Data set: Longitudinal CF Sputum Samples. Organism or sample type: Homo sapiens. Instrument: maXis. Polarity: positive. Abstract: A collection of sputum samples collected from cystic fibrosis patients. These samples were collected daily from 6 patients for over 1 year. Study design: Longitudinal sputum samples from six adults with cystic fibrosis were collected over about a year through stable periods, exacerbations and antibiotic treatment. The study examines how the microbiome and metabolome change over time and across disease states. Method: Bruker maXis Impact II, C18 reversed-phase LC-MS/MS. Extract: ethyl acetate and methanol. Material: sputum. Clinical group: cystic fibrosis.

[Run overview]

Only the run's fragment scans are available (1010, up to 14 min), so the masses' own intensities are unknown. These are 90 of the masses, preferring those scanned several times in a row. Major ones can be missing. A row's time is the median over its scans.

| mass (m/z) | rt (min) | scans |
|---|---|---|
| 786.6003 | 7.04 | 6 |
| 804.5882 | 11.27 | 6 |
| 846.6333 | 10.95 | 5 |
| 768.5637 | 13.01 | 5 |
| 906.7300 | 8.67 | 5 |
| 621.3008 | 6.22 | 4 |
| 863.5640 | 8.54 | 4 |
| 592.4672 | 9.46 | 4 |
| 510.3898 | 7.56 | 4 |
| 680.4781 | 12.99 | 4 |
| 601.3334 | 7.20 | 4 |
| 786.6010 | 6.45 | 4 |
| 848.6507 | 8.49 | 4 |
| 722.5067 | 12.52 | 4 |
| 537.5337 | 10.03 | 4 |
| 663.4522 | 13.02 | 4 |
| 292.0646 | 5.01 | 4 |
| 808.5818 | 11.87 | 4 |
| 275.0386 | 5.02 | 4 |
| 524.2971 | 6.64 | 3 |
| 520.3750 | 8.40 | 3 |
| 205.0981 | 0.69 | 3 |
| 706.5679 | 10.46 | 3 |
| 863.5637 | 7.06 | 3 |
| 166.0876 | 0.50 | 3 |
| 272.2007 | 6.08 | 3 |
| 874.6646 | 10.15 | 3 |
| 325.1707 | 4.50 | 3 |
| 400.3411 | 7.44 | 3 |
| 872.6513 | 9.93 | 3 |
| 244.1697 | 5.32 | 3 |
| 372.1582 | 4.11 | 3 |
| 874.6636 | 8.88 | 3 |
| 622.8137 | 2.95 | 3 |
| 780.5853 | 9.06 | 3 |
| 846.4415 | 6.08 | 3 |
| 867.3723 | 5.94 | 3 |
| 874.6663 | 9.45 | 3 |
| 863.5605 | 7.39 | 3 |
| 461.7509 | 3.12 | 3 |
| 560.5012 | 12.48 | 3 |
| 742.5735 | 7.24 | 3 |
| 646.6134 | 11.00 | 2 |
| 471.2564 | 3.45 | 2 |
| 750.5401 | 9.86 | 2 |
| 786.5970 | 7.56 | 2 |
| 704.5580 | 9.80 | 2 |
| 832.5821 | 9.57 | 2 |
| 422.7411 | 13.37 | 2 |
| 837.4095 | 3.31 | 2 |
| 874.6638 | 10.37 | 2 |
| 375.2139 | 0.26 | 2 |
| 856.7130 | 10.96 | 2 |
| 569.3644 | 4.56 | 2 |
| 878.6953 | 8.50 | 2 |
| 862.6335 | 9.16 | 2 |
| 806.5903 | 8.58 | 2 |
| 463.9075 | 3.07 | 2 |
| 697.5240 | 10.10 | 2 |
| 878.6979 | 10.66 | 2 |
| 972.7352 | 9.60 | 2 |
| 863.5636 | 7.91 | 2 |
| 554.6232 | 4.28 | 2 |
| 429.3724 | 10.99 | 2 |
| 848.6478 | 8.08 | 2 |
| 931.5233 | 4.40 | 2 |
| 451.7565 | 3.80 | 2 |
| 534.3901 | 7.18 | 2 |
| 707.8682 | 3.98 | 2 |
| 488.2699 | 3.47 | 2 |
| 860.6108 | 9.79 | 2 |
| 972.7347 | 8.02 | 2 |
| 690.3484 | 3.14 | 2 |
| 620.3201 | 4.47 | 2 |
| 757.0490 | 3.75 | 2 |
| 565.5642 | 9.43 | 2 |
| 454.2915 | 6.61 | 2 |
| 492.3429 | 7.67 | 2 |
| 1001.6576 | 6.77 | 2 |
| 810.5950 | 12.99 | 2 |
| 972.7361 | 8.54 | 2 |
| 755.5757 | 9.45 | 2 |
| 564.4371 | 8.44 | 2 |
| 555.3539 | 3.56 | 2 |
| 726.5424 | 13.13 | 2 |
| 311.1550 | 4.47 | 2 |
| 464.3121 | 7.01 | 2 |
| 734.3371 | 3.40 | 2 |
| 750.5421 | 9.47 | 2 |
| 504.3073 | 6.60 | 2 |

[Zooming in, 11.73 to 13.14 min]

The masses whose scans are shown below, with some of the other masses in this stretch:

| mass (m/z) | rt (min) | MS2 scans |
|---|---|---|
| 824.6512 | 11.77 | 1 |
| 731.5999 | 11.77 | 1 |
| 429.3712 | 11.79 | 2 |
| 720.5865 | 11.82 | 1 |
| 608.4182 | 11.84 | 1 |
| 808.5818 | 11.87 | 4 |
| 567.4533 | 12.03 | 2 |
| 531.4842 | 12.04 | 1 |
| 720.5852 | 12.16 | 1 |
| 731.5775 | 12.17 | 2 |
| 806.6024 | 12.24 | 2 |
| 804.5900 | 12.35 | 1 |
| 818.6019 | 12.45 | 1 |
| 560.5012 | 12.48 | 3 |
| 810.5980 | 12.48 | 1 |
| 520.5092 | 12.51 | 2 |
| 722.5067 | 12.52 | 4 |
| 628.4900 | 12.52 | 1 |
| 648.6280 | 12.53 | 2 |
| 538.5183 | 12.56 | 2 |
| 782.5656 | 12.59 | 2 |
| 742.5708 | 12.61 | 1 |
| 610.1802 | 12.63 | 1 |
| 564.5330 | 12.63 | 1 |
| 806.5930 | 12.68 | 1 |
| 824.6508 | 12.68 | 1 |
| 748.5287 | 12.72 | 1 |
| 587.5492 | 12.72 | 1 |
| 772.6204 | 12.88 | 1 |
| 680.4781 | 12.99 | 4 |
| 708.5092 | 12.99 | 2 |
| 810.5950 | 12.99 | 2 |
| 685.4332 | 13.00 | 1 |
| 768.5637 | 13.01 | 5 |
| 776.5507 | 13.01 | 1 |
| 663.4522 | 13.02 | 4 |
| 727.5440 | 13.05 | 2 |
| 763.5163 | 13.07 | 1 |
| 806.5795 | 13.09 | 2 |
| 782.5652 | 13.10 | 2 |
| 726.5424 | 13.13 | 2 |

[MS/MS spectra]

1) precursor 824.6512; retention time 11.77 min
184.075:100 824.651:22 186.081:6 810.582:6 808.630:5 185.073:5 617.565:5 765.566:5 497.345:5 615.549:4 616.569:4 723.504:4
[M+H]+ of PC O-40:4, C48H90NO7P (rule-based lipid annotation).

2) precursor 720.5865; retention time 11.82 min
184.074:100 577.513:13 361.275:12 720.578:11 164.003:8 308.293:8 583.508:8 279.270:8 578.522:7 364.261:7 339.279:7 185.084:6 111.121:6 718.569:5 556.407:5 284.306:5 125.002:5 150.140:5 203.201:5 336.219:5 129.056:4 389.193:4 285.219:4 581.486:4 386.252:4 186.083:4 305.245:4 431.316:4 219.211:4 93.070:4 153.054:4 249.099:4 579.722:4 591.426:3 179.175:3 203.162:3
Level 3: PC O-32:0 | C40H82NO7P | [M+H]+. Sum composition; the individual chains are not resolved.
Assigned peaks:
m/z 203.201 C12H27O2+
m/z 279.270 C19H35O+
m/z 285.219 C20H29O+
m/z 308.293 C20H38NO+
m/z 336.219 C19H30NO4+
m/z 578.522 C33H73NO4P+
m/z 581.486 C32H70O6P+
m/z 583.508 C39H67O3+

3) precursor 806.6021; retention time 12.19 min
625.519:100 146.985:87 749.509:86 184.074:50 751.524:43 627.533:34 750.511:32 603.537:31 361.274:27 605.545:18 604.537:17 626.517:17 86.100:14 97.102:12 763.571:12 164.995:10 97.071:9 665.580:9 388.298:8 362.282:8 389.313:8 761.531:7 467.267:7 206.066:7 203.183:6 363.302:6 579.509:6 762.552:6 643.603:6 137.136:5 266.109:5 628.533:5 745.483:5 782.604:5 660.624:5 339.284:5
Best ion formula, uncertain: C47H85NO7P+. This scan alone may not settle the call. Confidence 0.83.
Assigned peaks:
m/z 97.102 C7H13+
m/z 146.985 C4H4O4P+
m/z 164.995 C4H6O5P+
m/z 361.274 C23H37O3+
m/z 603.537 C39H71O4+
m/z 627.533 C41H71O4+
m/z 643.603 C43H79O3+

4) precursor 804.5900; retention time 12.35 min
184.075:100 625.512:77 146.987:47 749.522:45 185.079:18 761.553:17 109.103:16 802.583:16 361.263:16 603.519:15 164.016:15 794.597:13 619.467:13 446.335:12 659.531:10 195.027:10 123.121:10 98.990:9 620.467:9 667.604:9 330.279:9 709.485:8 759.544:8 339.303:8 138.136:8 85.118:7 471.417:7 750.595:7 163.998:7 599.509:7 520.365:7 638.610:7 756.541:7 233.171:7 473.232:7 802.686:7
Best ion formula, uncertain: C47H83NO7P+. This scan alone may not settle the call. Confidence 0.82.
Assigned peaks:
m/z 109.103 C8H13+
m/z 330.279 C22H36NO+
m/z 339.303 C25H39+
m/z 446.335 C24H49NO4P+
m/z 471.417 C32H55O2+
m/z 619.467 C34H68O7P+
m/z 620.467 C33H67NO7P+
m/z 667.604 C45H79O3+
m/z 761.553 C45H78O7P+ loss of C2H5N

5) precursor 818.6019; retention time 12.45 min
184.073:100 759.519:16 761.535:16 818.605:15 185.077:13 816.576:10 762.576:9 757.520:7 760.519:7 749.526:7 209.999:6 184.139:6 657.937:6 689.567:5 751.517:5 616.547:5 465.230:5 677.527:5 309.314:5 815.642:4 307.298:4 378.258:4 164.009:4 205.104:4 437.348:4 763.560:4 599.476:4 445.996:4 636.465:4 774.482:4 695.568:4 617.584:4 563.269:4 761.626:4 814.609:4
Level 3: PC O-40:7 | C48H84NO7P | [M+H]+.
Assigned peaks:
m/z 164.009 C4H7NO4P+
m/z 307.298 C21H39O+
m/z 309.314 C21H41O+
m/z 599.476 C35H68O5P+
m/z 762.576 C45H81NO6P+ loss of C3H4O
m/z 763.560 C45H80O7P+ loss of C3H5N
m/z 818.605 precursor

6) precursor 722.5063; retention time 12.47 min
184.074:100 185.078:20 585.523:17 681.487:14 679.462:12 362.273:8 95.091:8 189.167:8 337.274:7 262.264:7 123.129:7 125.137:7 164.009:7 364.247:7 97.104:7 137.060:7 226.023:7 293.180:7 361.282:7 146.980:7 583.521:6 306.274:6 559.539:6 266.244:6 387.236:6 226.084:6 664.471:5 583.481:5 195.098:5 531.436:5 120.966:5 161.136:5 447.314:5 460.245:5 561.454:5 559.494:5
Best ion formula, uncertain: C41H73NO7P+. This scan alone may not settle the call. Confidence 0.70.
Assigned peaks:
m/z 137.060 C8H9O2+
m/z 164.009 C4H7NO4P+
m/z 337.274 C21H37O3+
m/z 364.247 C21H34NO4+
m/z 460.245 C22H39NO7P+
m/z 583.481 C35H68O4P+
m/z 585.523 C39H69O3+
m/z 664.471 C38H67NO6P+ loss of C3H6O
m/z 679.462 C39H68O7P+ loss of C2H5N
m/z 681.487 C39H70O7P+ loss of C2H3N

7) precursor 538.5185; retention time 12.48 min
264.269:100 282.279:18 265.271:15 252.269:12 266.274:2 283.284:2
Fragments are those of a ceramide. Mass fits Cer 18:1;O2/16:0, C34H67NO3, as [M+H]+.
Assigned peaks:
m/z 252.269 C17H34N+
m/z 264.269 C18H34N+
m/z 282.279 C18H36NO+

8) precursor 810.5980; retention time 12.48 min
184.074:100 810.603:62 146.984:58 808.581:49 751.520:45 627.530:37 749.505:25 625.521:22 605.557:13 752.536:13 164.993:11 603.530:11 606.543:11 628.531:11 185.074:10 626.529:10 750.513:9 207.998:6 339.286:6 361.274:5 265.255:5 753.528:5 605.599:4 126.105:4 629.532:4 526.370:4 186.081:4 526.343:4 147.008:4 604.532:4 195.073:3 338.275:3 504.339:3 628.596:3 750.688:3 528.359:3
Composition C44H86NNaO8P+; not identified further. Confidence 0.95.
Assigned peaks:
m/z 146.984 C4H4O4P+
m/z 751.520 C41H77NaO8P+ loss of C3H9N
m/z 810.603 precursor

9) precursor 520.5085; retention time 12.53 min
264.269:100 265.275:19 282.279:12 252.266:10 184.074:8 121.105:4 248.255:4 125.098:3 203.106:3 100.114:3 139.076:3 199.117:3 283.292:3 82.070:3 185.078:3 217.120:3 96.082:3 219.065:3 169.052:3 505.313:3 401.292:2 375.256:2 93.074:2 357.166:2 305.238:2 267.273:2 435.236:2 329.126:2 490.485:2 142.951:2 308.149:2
ceramide; Cer 18:1;O2/16:0; C34H67NO3; [M+H-H2O]+.
Assigned peaks:
m/z 252.266 C17H34N+
m/z 264.269 C18H34N+
m/z 282.279 C18H36NO+

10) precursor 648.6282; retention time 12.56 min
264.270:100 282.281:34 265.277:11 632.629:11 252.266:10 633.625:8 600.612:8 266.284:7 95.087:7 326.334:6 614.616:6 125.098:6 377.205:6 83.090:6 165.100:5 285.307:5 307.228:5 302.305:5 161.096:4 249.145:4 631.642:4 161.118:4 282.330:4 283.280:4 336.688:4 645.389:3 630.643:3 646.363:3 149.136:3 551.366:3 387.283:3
Fragments are those of a ceramide. Mass fits Cer 18:1;O2/24:1, C42H81NO3, as [M+H]+.
Assigned peaks:
m/z 95.087 C7H11+
m/z 161.096 C11H13O+
m/z 161.118 C8H17O3+
m/z 252.266 C17H34N+
m/z 264.270 C18H34N+
m/z 266.284 C18H36N+
m/z 282.281 C18H36NO+
m/z 302.305 C18H40NO2+
m/z 600.612 C41H78NO+ loss of CH4O2

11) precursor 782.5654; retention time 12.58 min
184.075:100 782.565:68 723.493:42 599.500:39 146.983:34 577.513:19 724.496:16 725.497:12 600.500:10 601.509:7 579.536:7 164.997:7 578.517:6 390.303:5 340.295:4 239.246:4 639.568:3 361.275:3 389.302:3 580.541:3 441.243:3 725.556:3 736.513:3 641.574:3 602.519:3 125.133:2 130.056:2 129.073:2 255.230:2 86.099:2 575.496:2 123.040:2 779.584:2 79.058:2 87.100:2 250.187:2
[M+Na]+ of C42H82NO8P. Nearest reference: PC 34:1; the fit is partial.
Assigned peaks:
m/z 146.983 C4H4O4P+
m/z 723.493 C39H73NaO8P+ loss of C3H9N
m/z 782.565 precursor

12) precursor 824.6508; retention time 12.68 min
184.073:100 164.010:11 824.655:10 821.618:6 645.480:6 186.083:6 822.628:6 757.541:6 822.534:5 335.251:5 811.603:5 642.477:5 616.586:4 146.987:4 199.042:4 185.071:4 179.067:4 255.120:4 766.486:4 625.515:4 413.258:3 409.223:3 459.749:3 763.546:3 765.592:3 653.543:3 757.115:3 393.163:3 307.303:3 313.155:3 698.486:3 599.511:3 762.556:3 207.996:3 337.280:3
[M+H]+ of PC O-40:4, C48H90NO7P (rule-based lipid annotation). Sum composition; the individual chains are not resolved.
Assigned peaks:
m/z 164.010 C4H7NO4P+
m/z 642.477 C36H69NO6P+
m/z 645.480 C36H70O7P+
m/z 824.655 precursor

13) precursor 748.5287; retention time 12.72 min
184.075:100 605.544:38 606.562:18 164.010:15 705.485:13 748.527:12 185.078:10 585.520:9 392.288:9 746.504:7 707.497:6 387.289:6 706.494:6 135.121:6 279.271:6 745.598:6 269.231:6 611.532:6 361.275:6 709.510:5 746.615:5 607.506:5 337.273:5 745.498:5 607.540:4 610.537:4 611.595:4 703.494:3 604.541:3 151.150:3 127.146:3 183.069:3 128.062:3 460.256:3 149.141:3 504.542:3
Best ion formula, uncertain: C43H75NO7P+. Confidence 0.67. Likely class: Glycerophospholipids.
Assigned peaks:
m/z 164.010 C4H7NO4P+
m/z 279.271 C19H35O+
m/z 337.273 C21H37O3+
m/z 361.275 C23H37O3+
m/z 387.289 C25H39O3+
m/z 392.288 C20H43NO4P+
m/z 606.562 C42H72NO+
m/z 607.506 C41H67O3+
m/z 705.485 C41H70O7P+ loss of C2H5N
m/z 707.497 C41H72O7P+ loss of C2H3N
m/z 709.510 C41H74O7P+ loss of C2HN
m/z 748.527 precursor

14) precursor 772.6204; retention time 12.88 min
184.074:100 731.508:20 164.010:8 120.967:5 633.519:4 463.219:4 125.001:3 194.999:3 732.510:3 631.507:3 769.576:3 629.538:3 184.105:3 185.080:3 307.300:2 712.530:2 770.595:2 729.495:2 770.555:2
Level 3: PC O-36:2 | C44H86NO7P | [M+H]+.
Assigned peaks:
m/z 120.967 C2H2O4P+
m/z 164.010 C4H7NO4P+
m/z 633.519 C36H74O6P+

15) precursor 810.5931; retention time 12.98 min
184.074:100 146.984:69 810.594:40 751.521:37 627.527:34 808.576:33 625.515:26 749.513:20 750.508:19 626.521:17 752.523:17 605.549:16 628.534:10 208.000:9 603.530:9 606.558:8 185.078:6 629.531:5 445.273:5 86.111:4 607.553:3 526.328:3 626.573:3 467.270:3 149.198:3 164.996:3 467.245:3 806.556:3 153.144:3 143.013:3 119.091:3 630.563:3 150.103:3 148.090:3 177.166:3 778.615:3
Composition C44H86NNaO8P+; not identified further. Confidence 0.95.
Assigned peaks:
m/z 146.984 C4H4O4P+
m/z 751.521 C41H77NaO8P+ loss of C3H9N
m/z 810.594 precursor

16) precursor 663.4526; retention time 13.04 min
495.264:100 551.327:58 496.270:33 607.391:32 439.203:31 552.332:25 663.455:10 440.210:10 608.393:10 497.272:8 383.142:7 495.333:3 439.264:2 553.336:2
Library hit: Tris(2,4-di-tert-butylphenyl)phosphate; C42H63O4P; [M+H]+; CC(C)(C)c1ccc(OP(=O)(Oc2ccc(C(C)(C)C)cc2C(C)(C)C)Oc2ccc(C(C)(C)C)cc2C(C)(C)C)c(C(C)(C)C)c1.
Assigned peaks:
m/z 383.142 C22H24O4P+
m/z 439.203 C26H32O4P+
m/z 495.264 C30H40O4P+
m/z 551.327 C34H48O4P+
m/z 607.391 C38H56O4P+ loss of C4H8
m/z 663.455 precursor

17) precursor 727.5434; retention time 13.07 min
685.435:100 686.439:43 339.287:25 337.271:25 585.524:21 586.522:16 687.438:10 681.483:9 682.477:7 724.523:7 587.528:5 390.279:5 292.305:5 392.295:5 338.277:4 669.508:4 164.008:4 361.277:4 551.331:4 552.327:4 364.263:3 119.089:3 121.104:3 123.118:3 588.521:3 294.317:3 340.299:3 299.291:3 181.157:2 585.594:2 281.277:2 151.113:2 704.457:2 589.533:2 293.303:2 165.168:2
Best ion formula, uncertain: C41H77NO7P+. What was isolated is the M+1 isotope of that ion.

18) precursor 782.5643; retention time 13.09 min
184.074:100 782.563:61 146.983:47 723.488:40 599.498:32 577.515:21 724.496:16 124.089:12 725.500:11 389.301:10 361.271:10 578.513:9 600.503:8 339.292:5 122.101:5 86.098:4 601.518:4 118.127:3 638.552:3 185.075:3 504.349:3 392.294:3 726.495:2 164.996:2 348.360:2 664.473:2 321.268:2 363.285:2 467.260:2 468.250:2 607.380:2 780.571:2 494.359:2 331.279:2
[M+Na]+ of C42H82NO8P. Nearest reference: PC 34:1; the fit is partial.
Assigned peaks:
m/z 146.983 C4H4O4P+
m/z 782.563 precursor

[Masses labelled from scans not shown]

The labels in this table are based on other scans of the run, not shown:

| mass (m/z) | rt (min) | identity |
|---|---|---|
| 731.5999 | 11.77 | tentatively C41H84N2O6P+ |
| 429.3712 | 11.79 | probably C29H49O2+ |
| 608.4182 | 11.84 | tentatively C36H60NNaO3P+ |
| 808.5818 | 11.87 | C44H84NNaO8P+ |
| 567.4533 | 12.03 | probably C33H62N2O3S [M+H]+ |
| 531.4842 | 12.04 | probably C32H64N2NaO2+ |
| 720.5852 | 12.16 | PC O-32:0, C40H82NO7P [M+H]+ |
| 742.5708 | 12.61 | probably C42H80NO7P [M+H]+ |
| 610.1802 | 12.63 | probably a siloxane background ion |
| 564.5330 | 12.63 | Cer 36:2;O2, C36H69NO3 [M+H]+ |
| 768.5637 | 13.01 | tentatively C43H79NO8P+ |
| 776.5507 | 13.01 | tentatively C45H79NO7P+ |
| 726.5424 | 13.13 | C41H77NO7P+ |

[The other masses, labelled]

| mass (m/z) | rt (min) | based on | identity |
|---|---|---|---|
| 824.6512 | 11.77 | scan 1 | PC O-40:4, C48H90NO7P [M+H]+ |
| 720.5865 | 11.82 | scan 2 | PC O-32:0, C40H82NO7P [M+H]+ |
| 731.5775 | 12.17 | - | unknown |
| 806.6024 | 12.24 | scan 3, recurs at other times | tentatively C47H85NO7P+ (perhaps background, or a peak's tail) |
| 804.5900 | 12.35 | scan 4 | tentatively C47H83NO7P+ |
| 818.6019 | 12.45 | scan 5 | PC O-40:7, C48H84NO7P [M+H]+ |
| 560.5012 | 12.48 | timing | probably [M+Na]+ of the molecule that gives 538.5183 (Cer 18:1;O2/16:0) |
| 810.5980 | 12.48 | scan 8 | C44H86NNaO8P+ |
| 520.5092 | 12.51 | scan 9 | Cer 18:1;O2/16:0, C34H67NO3 [M+H-H2O]+ |
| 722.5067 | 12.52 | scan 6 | tentatively C41H73NO7P+ |
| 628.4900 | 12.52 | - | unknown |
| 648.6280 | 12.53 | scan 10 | Cer 18:1;O2/24:1, C42H81NO3 [M+H]+ |
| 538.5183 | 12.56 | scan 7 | Cer 18:1;O2/16:0, C34H67NO3 [M+H]+ |
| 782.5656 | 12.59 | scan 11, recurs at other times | tentatively PC 34:1 or an isomer, C42H82NO8P [M+Na]+ (perhaps background, or a peak's tail) |
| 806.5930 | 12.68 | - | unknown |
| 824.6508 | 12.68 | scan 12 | PC O-40:4, C48H90NO7P [M+H]+ |
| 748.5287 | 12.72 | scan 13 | tentatively C43H75NO7P+ |
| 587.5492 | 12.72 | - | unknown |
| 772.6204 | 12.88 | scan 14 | PC O-36:2, C44H86NO7P [M+H]+ |
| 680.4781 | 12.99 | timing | probably [M+NH4]+ of the molecule that gives 663.4522 (putatively Tris(2,4-di-tert-butylphenyl)phosphate), usually a lab contaminant |
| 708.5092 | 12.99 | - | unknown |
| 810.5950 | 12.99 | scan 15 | C44H86NNaO8P+ |
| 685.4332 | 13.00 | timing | probably [M+Na]+ of the molecule that gives 663.4522 (putatively Tris(2,4-di-tert-butylphenyl)phosphate), usually a lab contaminant |
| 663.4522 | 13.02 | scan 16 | putatively Tris(2,4-di-tert-butylphenyl)phosphate, C42H63O4P [M+H]+, usually a lab contaminant |
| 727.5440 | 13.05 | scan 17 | perhaps an isotope peak of C41H77NO7P+ |
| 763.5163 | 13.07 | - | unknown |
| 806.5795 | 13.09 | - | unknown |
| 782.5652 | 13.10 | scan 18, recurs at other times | tentatively PC 34:1 or an isomer, C42H82NO8P [M+Na]+ (perhaps background, or a peak's tail) |

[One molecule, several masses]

- At 12.56 min, 2 masses probably come from one molecule, Cer 18:1;O2/16:0 (C34H67NO3): 538.5183 [M+H]+ and 560.5012 [M+Na]+.
- At 13.02 min, 3 masses probably come from one molecule, putatively Tris(2,4-di-tert-butylphenyl)phosphate (C42H63O4P), usually a lab contaminant: 663.4522 [M+H]+, 685.4332 [M+Na]+ and 680.4781 [M+NH4]+.